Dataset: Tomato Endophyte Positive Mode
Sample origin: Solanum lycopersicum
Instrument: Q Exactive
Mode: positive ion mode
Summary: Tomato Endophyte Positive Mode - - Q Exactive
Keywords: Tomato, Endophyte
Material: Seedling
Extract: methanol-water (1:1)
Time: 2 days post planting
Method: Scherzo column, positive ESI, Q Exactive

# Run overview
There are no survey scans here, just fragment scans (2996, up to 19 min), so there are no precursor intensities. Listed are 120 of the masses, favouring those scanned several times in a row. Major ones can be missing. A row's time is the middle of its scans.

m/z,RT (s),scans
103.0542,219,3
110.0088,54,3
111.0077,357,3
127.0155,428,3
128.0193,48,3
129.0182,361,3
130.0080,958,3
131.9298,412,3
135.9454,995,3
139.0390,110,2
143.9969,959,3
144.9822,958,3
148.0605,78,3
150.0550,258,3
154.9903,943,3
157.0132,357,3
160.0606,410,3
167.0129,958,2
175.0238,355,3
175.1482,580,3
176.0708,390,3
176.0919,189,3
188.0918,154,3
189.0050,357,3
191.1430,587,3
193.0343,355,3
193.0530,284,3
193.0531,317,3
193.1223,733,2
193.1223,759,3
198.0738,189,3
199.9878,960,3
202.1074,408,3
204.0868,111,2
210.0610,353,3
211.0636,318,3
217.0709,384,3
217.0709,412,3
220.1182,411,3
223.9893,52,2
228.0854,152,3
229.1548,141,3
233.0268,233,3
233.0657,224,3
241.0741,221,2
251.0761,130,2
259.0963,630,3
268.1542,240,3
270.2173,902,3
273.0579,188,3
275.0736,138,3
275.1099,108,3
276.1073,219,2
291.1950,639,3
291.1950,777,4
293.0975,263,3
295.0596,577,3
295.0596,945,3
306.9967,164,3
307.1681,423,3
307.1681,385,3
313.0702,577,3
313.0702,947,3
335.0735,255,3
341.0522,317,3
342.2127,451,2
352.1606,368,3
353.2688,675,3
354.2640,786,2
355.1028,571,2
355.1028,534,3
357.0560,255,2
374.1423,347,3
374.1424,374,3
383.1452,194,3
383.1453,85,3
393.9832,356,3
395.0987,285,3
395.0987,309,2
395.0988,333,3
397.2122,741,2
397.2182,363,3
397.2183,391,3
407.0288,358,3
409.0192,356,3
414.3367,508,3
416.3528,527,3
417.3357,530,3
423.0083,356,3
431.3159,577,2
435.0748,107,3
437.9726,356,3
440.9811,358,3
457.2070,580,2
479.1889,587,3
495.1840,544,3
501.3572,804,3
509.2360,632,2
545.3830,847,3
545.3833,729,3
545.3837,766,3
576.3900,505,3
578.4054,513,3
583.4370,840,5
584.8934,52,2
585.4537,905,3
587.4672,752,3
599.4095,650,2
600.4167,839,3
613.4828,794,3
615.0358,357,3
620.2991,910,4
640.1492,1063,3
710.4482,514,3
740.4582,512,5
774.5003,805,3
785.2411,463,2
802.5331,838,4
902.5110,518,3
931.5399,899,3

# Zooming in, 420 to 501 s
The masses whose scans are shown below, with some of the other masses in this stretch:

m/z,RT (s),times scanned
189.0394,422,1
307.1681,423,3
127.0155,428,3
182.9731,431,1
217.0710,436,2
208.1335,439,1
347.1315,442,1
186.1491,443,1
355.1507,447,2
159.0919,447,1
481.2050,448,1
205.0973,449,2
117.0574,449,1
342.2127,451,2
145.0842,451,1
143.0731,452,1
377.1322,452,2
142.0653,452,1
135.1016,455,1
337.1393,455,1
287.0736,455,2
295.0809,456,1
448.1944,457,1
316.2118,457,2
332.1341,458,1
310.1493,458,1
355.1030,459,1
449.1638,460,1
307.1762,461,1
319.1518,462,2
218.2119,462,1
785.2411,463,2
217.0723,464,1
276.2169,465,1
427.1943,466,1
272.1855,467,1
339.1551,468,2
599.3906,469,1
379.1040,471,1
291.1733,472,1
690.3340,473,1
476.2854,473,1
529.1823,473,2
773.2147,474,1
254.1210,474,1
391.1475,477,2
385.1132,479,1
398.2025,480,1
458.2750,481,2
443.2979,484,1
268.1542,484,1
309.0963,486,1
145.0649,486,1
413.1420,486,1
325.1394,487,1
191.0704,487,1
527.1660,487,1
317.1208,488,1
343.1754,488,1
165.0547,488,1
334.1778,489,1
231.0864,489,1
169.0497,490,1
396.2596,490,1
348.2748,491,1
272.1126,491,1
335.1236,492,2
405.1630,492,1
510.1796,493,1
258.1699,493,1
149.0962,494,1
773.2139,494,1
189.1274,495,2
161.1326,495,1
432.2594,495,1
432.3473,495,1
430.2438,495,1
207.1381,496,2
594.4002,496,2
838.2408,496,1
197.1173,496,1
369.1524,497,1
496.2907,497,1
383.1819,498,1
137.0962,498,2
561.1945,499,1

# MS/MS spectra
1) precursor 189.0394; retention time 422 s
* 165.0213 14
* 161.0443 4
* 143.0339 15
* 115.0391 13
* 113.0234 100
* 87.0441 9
Ion formula C7H9O6+; adduct and structure open. (p = 0.99).
Peak assignments: 87.0441 C4H7O2+ (C3H2O4 lost); 113.0234 C5H5O3+ (C2H4O3 lost); 115.0391 C5H7O3+ (C2H2O3 lost); 143.0339 C6H7O4+ (CH2O2 lost); 161.0443 C6H9O5+ (CO lost)

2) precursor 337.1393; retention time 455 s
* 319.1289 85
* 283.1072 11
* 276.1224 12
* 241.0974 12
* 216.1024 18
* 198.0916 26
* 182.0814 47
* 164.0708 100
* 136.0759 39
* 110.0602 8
Ion formula C16H21N2O6+; adduct and structure open. (p = 0.93).
Peak assignments: 110.0602 C6H8NO+; 136.0759 C8H10NO+; 164.0708 C9H10NO2+ (C7H11NO4 lost); 182.0814 C9H12NO3+ (C7H9NO3 lost); 198.0916 C13H12NO+ (C3H9NO5 lost); 216.1024 C13H14NO2+ (C3H7NO4 lost); 241.0974 C14H13N2O2+; 276.1224 C15H18NO4+ (CH3NO2 lost); 283.1072 C16H15N2O3+ (3 H2O lost); 319.1289 C16H19N2O5+ (H2O lost)

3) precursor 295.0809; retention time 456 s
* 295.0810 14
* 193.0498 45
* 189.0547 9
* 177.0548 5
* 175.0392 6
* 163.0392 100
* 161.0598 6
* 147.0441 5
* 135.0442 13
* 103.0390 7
Ion formula C14H15O7+; adduct and structure open. (p = 1.00).
Peak assignments: 103.0390 C4H7O3+ (C10H8O4 lost); 135.0442 C8H7O2+ (C6H8O5 lost); 147.0441 C9H7O2+ (C5H8O5 lost); 161.0598 C10H9O2+ (C4H6O5 lost); 163.0392 C9H7O3+ (C5H8O4 lost); 175.0392 C10H7O3+ (C4H8O4 lost); 177.0548 C10H9O3+ (C4H6O4 lost); 189.0547 C11H9O3+ (C3H6O4 lost); 193.0498 C10H9O4+ (C4H6O3 lost); 295.0810 precursor

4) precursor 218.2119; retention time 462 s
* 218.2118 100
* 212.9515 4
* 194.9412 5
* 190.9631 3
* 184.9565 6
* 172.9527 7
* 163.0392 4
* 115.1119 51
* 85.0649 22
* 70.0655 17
Tentative composition C12H28NO2+. (p = 0.84).
Structure candidates for C12H24O2 [M+NH4]+, most likely first: 0.07 Ethyl decanoate, CCCCCCCCCC(=O)OCC; 0.03 Methyl undecanoate, CCCCCCCCCCC(=O)OC; 0.90 not listed
Peak assignments: 70.0655 C4H8N+; 85.0649 C5H9O+; 115.1119 C7H15O+ (C5H13NO lost); 218.2118 precursor

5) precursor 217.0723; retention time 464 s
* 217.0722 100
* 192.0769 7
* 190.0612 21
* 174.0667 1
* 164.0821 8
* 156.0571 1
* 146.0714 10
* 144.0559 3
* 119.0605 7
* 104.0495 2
C10H9N4O2+; most likely C10H8N4O2 as [M+H]+. No structure assigned. (p = 0.96). Class: Pteridines and derivatives.
Peak assignments: 104.0495 C7H6N+ (C3H3N3O2 lost); 119.0605 C7H7N2+ (C3H2N2O2 lost); 144.0559 C8H6N3+ (C2H3NO2 lost); 146.0714 C8H8N3+ (C2HNO2 lost); 174.0667 C9H8N3O+ (HNCO lost); 190.0612 C9H8N3O2+ (HCN lost); 217.0722 precursor

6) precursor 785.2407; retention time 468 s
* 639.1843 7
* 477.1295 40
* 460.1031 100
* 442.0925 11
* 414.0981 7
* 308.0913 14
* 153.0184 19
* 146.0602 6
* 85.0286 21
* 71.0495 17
Low-mass fragments fit 85.0286 C4H5O2+, 71.0495 C4H7O+.

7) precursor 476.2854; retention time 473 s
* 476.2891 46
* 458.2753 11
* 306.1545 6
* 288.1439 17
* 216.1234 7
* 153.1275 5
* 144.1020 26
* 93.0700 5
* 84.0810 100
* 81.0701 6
Tentative composition C23H42NO9+. (p = 0.81).
Peak assignments: 81.0701 C6H9+; 84.0810 C5H10N+; 93.0700 C7H9+; 144.1020 C7H14NO2+; 153.1275 C10H17O+; 216.1234 C10H18NO4+; 288.1439 C13H22NO6+ (C10H20O3 lost); 306.1545 C13H24NO7+ (C10H18O2 lost); 458.2753 C23H40NO8+ (H2O lost); 476.2891 precursor

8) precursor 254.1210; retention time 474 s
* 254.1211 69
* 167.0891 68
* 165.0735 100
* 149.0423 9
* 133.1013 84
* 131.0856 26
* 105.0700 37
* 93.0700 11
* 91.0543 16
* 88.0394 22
Ion formula C13H20NO2S+; adduct and structure open. (p = 0.94).
Peak assignments: 88.0394 C3H6NO2+ (C10H14S lost); 91.0543 C7H7+ (C6H13NO2S lost); 93.0700 C7H9+ (C6H11NO2S lost); 105.0700 C8H9+ (C5H11NO2S lost); 131.0856 C10H11+ (C3H9NO2S lost); 133.1013 C10H13+ (C3H7NO2S lost); 149.0423 C9H9S+ (C4H11NO2 lost); 165.0735 C10H13S+ (C3H7NO2 lost); 167.0891 C10H15S+ (C3H5NO2 lost); 254.1211 precursor

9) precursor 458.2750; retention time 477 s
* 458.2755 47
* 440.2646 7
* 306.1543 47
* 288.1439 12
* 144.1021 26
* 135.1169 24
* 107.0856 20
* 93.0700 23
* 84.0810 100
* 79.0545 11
Tentative composition C23H40NO8+. (p = 0.74).
Peak assignments: 79.0545 C6H7+; 84.0810 C5H10N+; 93.0700 C7H9+; 107.0856 C8H11+; 135.1169 C10H15+; 144.1021 C7H14NO2+; 288.1439 C13H22NO6+ (C10H18O2 lost); 306.1543 C13H24NO7+ (C10H16O lost); 440.2646 C23H38NO7+ (H2O lost); 458.2755 precursor

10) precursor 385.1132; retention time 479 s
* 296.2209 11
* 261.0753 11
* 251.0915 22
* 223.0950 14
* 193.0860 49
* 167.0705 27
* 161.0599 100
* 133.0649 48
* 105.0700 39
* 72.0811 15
C17H21O10+; most likely C17H20O10 as [M+H]+. No structure assigned. (p = 0.93).
Peak assignments: 105.0700 C8H9+; 133.0649 C9H9O+; 161.0599 C10H9O2+; 167.0705 C9H11O3+; 193.0860 C11H13O3+ (C6H8O7 lost); 251.0915 C13H15O5+ (C4H6O5 lost); 261.0753 C14H13O5+ (C3H8O5 lost)

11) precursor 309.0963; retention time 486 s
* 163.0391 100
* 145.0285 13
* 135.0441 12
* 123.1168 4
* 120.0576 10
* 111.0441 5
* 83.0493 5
Ion formula C15H17O7+; adduct and structure open. (p = 1.00). Class: Cinnamic acids and derivatives.
Peak assignments: 83.0493 C5H7O+; 111.0441 C6H7O2+ (C9H10O5 lost); 135.0441 C8H7O2+ (C7H10O5 lost); 145.0285 C9H5O2+ (C6H12O5 lost); 163.0391 C9H7O3+ (C6H10O4 lost)

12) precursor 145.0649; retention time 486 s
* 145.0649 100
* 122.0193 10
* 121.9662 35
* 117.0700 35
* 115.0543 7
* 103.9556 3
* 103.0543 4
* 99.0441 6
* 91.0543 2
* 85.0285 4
Ion formula C10H9O+; adduct and structure open.

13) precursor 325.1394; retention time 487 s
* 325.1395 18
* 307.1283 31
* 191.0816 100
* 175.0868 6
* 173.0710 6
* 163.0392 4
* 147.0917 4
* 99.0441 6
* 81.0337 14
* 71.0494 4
[M+H]+ of C15H20N2O6, probably Quinoxalinedione + 2Methyl +, Cc1cc2[nH]c(=O)c(=O)n(CC(O)C(O)C(O)CO)c2cc1C. (p = 0.84). Class: Diazanaphthalenes.
Structure candidates for C15H20N2O6 [M+H]+, most likely first: 0.84 Quinoxalinedione + 2Methyl +, Cc1cc2[nH]c(=O)c(=O)n(CC(O)C(O)C(O)CO)c2cc1C; 0.16 not listed
Peak assignments: 71.0494 C4H7O+; 81.0337 C5H5O+; 99.0441 C5H7O2+; 147.0917 C9H11N2+ (C6H10O6 lost); 163.0392 C9H7O3+ (C6H14N2O3 lost); 173.0710 C10H9N2O+ (C5H12O5 lost); 175.0868 C10H11N2O+ (C5H10O5 lost); 191.0816 C10H11N2O2+ (*n1c(=O)c(=O)[nH]c2cc(C)c(C)cc21); 307.1283 C15H19N2O5+ (H2O lost); 325.1395 precursor

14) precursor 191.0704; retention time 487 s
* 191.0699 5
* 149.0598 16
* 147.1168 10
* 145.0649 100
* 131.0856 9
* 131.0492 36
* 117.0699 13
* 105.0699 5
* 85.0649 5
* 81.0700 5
Ion formula C11H11O3+; adduct and structure open. (p = 1.00).
Peak assignments: 105.0699 C8H9+ (C3H2O3 lost); 117.0699 C9H9+ (C2H2O3 lost); 131.0492 C9H7O+ (C2H4O2 lost); 145.0649 C10H9O+ (CH2O2 lost); 149.0598 C9H9O2+ (C2H2O lost); 191.0699 precursor

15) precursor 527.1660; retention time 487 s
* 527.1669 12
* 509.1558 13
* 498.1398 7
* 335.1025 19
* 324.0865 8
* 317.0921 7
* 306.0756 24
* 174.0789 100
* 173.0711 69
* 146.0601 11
Formula candidates: C26H27N2O10+ 0.76; C18H31N4O12S+ 0.17. Under C26H27N2O10+: assigned ions: 509.1558 C26H25N2O9+, 498.1398 C25H24NO10+, 335.1025 C19H15N2O4+, 324.0865 C18H14NO5+, 317.0921 C19H13N2O3+, 306.0756 C18H12NO4+, 173.0711 C10H9N2O+, 146.0601 C9H8NO+. Mass differences fit H2O to 509.1558.

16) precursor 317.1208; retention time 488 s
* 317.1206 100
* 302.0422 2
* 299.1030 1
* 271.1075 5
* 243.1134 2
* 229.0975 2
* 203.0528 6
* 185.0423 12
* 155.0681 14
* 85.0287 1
C12H22NaO8+; most likely C12H22O8 as [M+Na]+. No structure assigned. (p = 0.73).
Peak assignments: 85.0287 C4H5O2+; 155.0681 C6H12NaO3+ (C6H10O5 lost); 185.0423 C6H10NaO5+ (C6H12O3 lost); 203.0528 C6H12NaO6+ (C6H10O2 lost); 317.1206 precursor

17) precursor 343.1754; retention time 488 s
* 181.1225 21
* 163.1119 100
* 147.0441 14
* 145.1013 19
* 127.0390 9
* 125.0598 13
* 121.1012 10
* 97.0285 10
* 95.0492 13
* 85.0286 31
Ion formula C17H27O7+; adduct and structure open. (p = 0.99).
Peak assignments: 85.0286 C4H5O2+; 95.0492 C6H7O+; 97.0285 C5H5O2+; 121.1012 C9H13+; 125.0598 C7H9O2+; 127.0390 C6H7O3+; 145.1013 C11H13+ (C6H14O7 lost); 147.0441 C9H7O2+; 163.1119 C11H15O+ (C6H12O6 lost); 181.1225 C11H17O2+ (C6H10O5 lost)

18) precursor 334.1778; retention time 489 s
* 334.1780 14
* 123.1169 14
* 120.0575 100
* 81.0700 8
C16H29ClNO4+; most likely C16H28ClNO4 as [M+H]+. No structure assigned. (p = 0.77).
Structure candidates for C16H28ClNO4 [M+H]+, most likely first: 0.14 CC1(C)CC(OC(=O)CCCC(=O)O)CC(C)(C)N1CCCl (in silico); 0.86 not listed
Peak assignments: 81.0700 C6H9+; 120.0575 C5H11ClN+; 123.1169 C9H15+; 334.1780 precursor

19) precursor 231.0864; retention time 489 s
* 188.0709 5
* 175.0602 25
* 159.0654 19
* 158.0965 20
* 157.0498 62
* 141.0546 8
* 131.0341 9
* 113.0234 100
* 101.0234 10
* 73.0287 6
Tentative composition C10H15O6+. (p = 0.66).
Structure candidates for C10H14O6 [M+H]+, most likely first: 0.11 diethyl 5-oxooxolane-2,2-dicarboxylate, CCOC(=O)C1(C(=O)OCC)CCC(=O)O1; 0.89 not listed
Peak assignments: 73.0287 C3H5O2+ (C7H10O4 lost); 101.0234 C4H5O3+ (C6H10O3 lost); 113.0234 C5H5O3+ (C5H10O3 lost); 131.0341 C5H7O4+ (C5H8O2 lost); 141.0546 C7H9O3+ (C3H6O3 lost); 157.0498 C7H9O4+ (C3H6O2 lost); 159.0654 C7H11O4+ (C3H4O2 lost); 175.0602 C7H11O5+ (C3H4O lost)

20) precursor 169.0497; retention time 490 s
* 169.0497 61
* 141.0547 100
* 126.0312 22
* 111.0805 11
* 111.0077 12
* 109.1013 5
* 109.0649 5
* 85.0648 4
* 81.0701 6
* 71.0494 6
Tentatively 2,6-Dimethoxyquinone, COC1=CC(=O)C=C(OC)C1=O (C8H8O4, [M+H]+). (p = 0.66). Class: Organooxygen compounds.
Structure candidates for C8H8O4 [M+H]+, most likely first: 0.66 2,6-Dimethoxyquinone, COC1=CC(=O)C=C(OC)C1=O; 0.08 2,5-Dimethoxy-1,4-benzoquinone, COC1=CC(=O)C(OC)=CC1=O; 0.07 4,5-dimethoxycyclohexa-3,5-diene-1,2-dione, COC1=CC(=O)C(=O)C=C1OC; 0.03 3,5-dimethoxycyclohexa-3,5-diene-1,2-dione, COC1=CC(=O)C(=O)C(OC)=C1; 0.16 not listed
Peak assignments: 71.0494 C4H7O+ (C4H2O3 lost); 81.0701 C6H9+ (C2O4 lost); 85.0648 C5H9O+ (C3O3 lost); 111.0077 C5H3O3+ (C3H6O lost); 126.0312 C6H6O3+•; 141.0547 C7H9O3+ (CO lost); 169.0497 precursor

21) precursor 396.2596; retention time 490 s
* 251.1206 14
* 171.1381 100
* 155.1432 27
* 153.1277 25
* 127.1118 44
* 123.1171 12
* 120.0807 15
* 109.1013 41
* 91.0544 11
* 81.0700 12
Formula candidates: C18H38NO8+ 0.68. Under C18H38NO8+: assigned product ions: 171.1381 C10H19O2+, 155.1432 C10H19O+, 153.1277 C10H17O+, 127.1118 C8H15O+, 123.1171 C9H15+, 109.1013 C8H13+, 91.0544 C7H7+, 81.0700 C6H9+.

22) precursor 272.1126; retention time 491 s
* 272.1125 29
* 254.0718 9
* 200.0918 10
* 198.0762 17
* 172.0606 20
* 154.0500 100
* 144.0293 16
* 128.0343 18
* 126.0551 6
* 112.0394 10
Tentative composition C12H18NO6+. (p = 0.53).
Peak assignments: 112.0394 C5H6NO2+ (C7H12O4 lost); 126.0551 C6H8NO2+ (C6H10O4 lost); 128.0343 C5H6NO3+ (C7H12O3 lost); 144.0293 C5H6NO4+ (C7H12O2 lost); 154.0500 C7H8NO3+ (C5H10O3 lost); 172.0606 C7H10NO4+ (C5H8O2 lost); 198.0762 C9H12NO4+ (C3H6O2 lost); 200.0918 C9H14NO4+ (C3H4O2 lost); 272.1125 precursor

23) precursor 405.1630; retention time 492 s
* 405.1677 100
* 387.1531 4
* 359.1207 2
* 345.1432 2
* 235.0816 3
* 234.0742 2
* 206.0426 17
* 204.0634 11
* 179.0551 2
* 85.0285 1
Formula candidates: C18H26N2NaO7+ 0.86. The first would be C18H26N2O7 as [M+Na]+. Under C18H26N2NaO7+: fragment formulas: 387.1531 C18H24N2NaO6+, 359.1207 C16H20N2NaO6+, 345.1432 C16H22N2NaO5+, 235.0816 C9H15O7+, 234.0742 C10H13NNaO4+, 206.0426 C8H9NNaO4+, 204.0634 C9H11NNaO3+, 179.0551 C6H11O6+, 85.0285 C4H5O2+. Mass differences fit H2O to 387.1531, C2H6O to 359.1207.

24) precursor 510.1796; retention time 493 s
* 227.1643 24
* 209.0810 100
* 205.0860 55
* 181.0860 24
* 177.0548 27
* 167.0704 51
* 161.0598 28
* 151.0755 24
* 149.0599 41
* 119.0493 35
Tentative composition C24H32NO9S+. (p = 0.79).
Peak assignments: 119.0493 C8H7O+; 149.0599 C9H9O2+; 151.0755 C9H11O2+; 161.0598 C10H9O2+; 167.0704 C9H11O3+; 177.0548 C10H9O3+; 181.0860 C10H13O3+; 205.0860 C12H13O3+; 209.0810 C11H13O4+; 227.1643 C13H23O3+

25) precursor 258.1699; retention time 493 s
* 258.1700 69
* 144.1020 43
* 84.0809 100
C13H24NO4+; most likely C13H23NO4 as [M+H]+. No structure assigned. (p = 0.89).
Peak assignments: 84.0809 C5H10N+ (C8H14O4 lost); 144.1020 C7H14NO2+ (C6H10O2 lost); 258.1700 precursor

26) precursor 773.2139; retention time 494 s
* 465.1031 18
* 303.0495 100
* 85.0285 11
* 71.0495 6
C33H41O21+; most likely C33H40O21 as [M+H]+. No structure assigned. (p = 1.00). Class: Flavonoids.
Structure candidates for C33H40O21 [M+H]+, most likely first: 0.08 CC1OC(OC2C(Oc3c(-c4ccc(O)c(O)c4)oc4cc(OC5OC(CO)C(O)C(O)C5O)cc(O)c4c3=O)OC(CO)C(O)C2O)C(O)C(O)C1O; 0.04 CC1OC(OCC2OC(Oc3c(-c4ccc(O)cc4)oc4cc(O)c(OC5OC(CO)C(O)C(O)C5O)c(O)c4c3=O)C(O)C(O)C2O)C(O)C(O)C1O; 0.03 CC1OC(OCC2OC(Oc3cc(O)c4c(=O)c(OC5OC(CO)C(O)C(O)C5O)c(-c5ccc(O)c(O)c5)oc4c3)C(O)C(O)C2O)C(O)C(O)C1O; 0.85 not listed
Peak assignments: 71.0495 C4H7O+; 85.0285 C4H5O2+; 303.0495 C15H11O7+; 465.1031 C21H21O12+

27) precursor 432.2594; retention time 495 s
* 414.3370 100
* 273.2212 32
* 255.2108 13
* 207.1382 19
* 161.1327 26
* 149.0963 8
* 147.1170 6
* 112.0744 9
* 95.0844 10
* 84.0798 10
Tentative composition C21H38NO8+. A better scan would help confirm this.

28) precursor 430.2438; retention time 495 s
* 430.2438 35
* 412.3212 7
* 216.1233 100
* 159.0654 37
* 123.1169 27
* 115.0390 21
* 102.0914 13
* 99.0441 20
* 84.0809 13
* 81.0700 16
[M+H]+ of C21H35NO8, probably COC(=O)CCC(=O)OCCN1C(C)(C)CC(OC(=O)CCC(=O)OC)CC1(C)C. (p = 0.77).
Structure candidates for C21H35NO8 [M+H]+, most likely first: 0.77 COC(=O)CCC(=O)OCCN1C(C)(C)CC(OC(=O)CCC(=O)OC)CC1(C)C; 0.23 not listed
Peak assignments: 81.0700 C6H9+; 84.0809 C5H10N+ tetrahydropyridinium (piperidine type); 99.0441 C5H7O2+; 102.0914 C5H12NO+; 115.0390 C5H7O3+ (*C(=O)CCC(=O)OC); 123.1169 C9H15+; 159.0654 C7H11O4+ (*CCOC(=O)CCC(=O)OC); 216.1233 C10H18NO4+; 430.2438 precursor

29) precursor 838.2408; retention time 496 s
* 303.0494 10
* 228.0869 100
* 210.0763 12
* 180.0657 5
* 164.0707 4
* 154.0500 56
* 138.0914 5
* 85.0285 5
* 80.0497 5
Low-mass fragments fit 154.0500 C7H8NO3+, 80.0497 C5H6N+.

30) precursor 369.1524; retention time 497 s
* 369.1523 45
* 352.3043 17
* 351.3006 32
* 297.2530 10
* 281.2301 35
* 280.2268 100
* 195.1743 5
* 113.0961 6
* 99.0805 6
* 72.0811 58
Low-mass fragments fit 113.0961 C7H13O+, 99.0805 C6H11O+, 72.0811 C4H10N+.

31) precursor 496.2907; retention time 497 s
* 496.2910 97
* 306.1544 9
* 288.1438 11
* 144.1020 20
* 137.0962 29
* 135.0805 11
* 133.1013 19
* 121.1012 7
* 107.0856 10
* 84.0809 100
Ion formula C26H42NO8+; adduct and structure open. (p = 0.97).
Peak assignments: 84.0809 C5H10N+; 107.0856 C8H11+; 121.1012 C9H13+; 133.1013 C10H13+; 135.0805 C9H11O+; 137.0962 C9H13O+; 144.1020 C7H14NO2+; 288.1438 C13H22NO6+; 306.1544 C13H24NO7+ (C13H18O lost); 496.2910 precursor

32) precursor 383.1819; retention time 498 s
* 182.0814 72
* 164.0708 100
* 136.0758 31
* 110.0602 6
Formula candidates: C18H27N2O7+ 0.46. Low-mass fragments fit 136.0758 C8H10NO+, 110.0602 C6H8NO+.

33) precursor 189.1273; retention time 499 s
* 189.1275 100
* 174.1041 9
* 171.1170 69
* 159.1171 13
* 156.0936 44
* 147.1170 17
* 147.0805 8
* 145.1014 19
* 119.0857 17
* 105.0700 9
Ion formula C13H17O+; adduct and structure open. (p = 1.00).
Peak assignments: 105.0700 C8H9+ (C5H8O lost); 119.0857 C9H11+ (C4H6O lost); 145.1014 C11H13+ (C2H4O lost); 147.0805 C10H11O+ (C3H6 lost); 147.1170 C11H15+ (C2H2O lost); 156.0936 C12H12+•; 159.1171 C12H15+ (CH2O lost); 171.1170 C13H15+ (H2O lost); 174.1041 C12H14O+•; 189.1275 precursor

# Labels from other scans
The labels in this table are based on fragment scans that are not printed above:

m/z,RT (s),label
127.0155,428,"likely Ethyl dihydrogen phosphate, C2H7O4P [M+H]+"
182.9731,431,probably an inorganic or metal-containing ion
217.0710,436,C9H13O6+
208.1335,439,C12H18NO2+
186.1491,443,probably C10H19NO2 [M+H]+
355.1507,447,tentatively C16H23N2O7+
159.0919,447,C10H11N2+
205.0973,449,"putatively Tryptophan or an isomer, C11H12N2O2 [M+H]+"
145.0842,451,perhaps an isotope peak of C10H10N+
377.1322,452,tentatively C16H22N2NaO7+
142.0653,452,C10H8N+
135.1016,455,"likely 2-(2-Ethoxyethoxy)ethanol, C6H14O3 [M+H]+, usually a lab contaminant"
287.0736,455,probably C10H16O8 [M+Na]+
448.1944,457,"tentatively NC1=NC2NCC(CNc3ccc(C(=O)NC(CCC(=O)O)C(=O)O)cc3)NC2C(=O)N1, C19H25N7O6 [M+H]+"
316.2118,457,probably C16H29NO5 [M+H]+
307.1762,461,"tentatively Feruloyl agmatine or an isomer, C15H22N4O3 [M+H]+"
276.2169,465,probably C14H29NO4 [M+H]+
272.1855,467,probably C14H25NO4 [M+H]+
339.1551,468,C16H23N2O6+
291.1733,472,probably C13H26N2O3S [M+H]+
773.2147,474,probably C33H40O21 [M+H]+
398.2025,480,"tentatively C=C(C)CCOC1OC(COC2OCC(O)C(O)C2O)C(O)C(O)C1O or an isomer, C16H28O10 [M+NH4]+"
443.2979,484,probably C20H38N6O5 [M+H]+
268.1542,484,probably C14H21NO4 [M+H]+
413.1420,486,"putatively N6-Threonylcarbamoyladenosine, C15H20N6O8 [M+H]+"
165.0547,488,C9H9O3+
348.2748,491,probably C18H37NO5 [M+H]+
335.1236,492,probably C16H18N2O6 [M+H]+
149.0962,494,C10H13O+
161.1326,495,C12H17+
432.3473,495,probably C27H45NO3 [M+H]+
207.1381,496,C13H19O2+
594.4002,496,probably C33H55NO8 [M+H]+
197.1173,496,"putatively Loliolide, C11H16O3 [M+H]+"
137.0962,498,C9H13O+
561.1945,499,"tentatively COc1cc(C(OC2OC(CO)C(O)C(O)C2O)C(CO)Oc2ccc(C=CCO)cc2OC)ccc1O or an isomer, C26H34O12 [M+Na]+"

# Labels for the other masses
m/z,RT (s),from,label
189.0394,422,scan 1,C7H9O6+
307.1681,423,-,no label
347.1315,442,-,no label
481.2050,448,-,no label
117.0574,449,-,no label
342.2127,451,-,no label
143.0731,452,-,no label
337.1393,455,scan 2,C16H21N2O6+
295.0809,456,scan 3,C14H15O7+
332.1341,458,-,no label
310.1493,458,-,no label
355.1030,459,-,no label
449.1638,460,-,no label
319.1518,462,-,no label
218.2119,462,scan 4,tentatively C12H28NO2+
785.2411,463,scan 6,no label
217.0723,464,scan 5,probably C10H8N4O2 [M+H]+
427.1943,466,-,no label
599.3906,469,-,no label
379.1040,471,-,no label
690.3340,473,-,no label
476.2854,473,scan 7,tentatively C23H42NO9+
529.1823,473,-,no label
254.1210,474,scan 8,C13H20NO2S+
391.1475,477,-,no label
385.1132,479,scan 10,probably C17H20O10 [M+H]+
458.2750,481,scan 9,tentatively C23H40NO8+
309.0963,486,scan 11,C15H17O7+
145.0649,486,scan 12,probably C10H9O+
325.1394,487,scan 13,"likely Quinoxalinedione + 2Methyl +, C15H20N2O6 [M+H]+"
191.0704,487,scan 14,C11H11O3+
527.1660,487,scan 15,no label
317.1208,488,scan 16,probably C12H22O8 [M+Na]+
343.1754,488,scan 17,C17H27O7+
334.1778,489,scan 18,probably C16H28ClNO4 [M+H]+
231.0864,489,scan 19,tentatively C10H15O6+
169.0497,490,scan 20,"tentatively 2,6-Dimethoxyquinone, C8H8O4 [M+H]+"
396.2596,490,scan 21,no label
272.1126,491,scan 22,tentatively C12H18NO6+
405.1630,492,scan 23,no label
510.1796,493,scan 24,tentatively C24H32NO9S+
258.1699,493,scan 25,probably C13H23NO4 [M+H]+
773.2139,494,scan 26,probably C33H40O21 [M+H]+
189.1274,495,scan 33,C13H17O+
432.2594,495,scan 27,tentatively C21H38NO8+
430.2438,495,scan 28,"likely COC(=O)CCC(=O)OCCN1C(C)(C)CC(OC(=O)CCC(=O)OC)CC1(C)C, C21H35NO8 [M+H]+, usually a lab contaminant"
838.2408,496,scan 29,no label
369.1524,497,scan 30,no label
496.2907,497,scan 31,C26H42NO8+
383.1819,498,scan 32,no label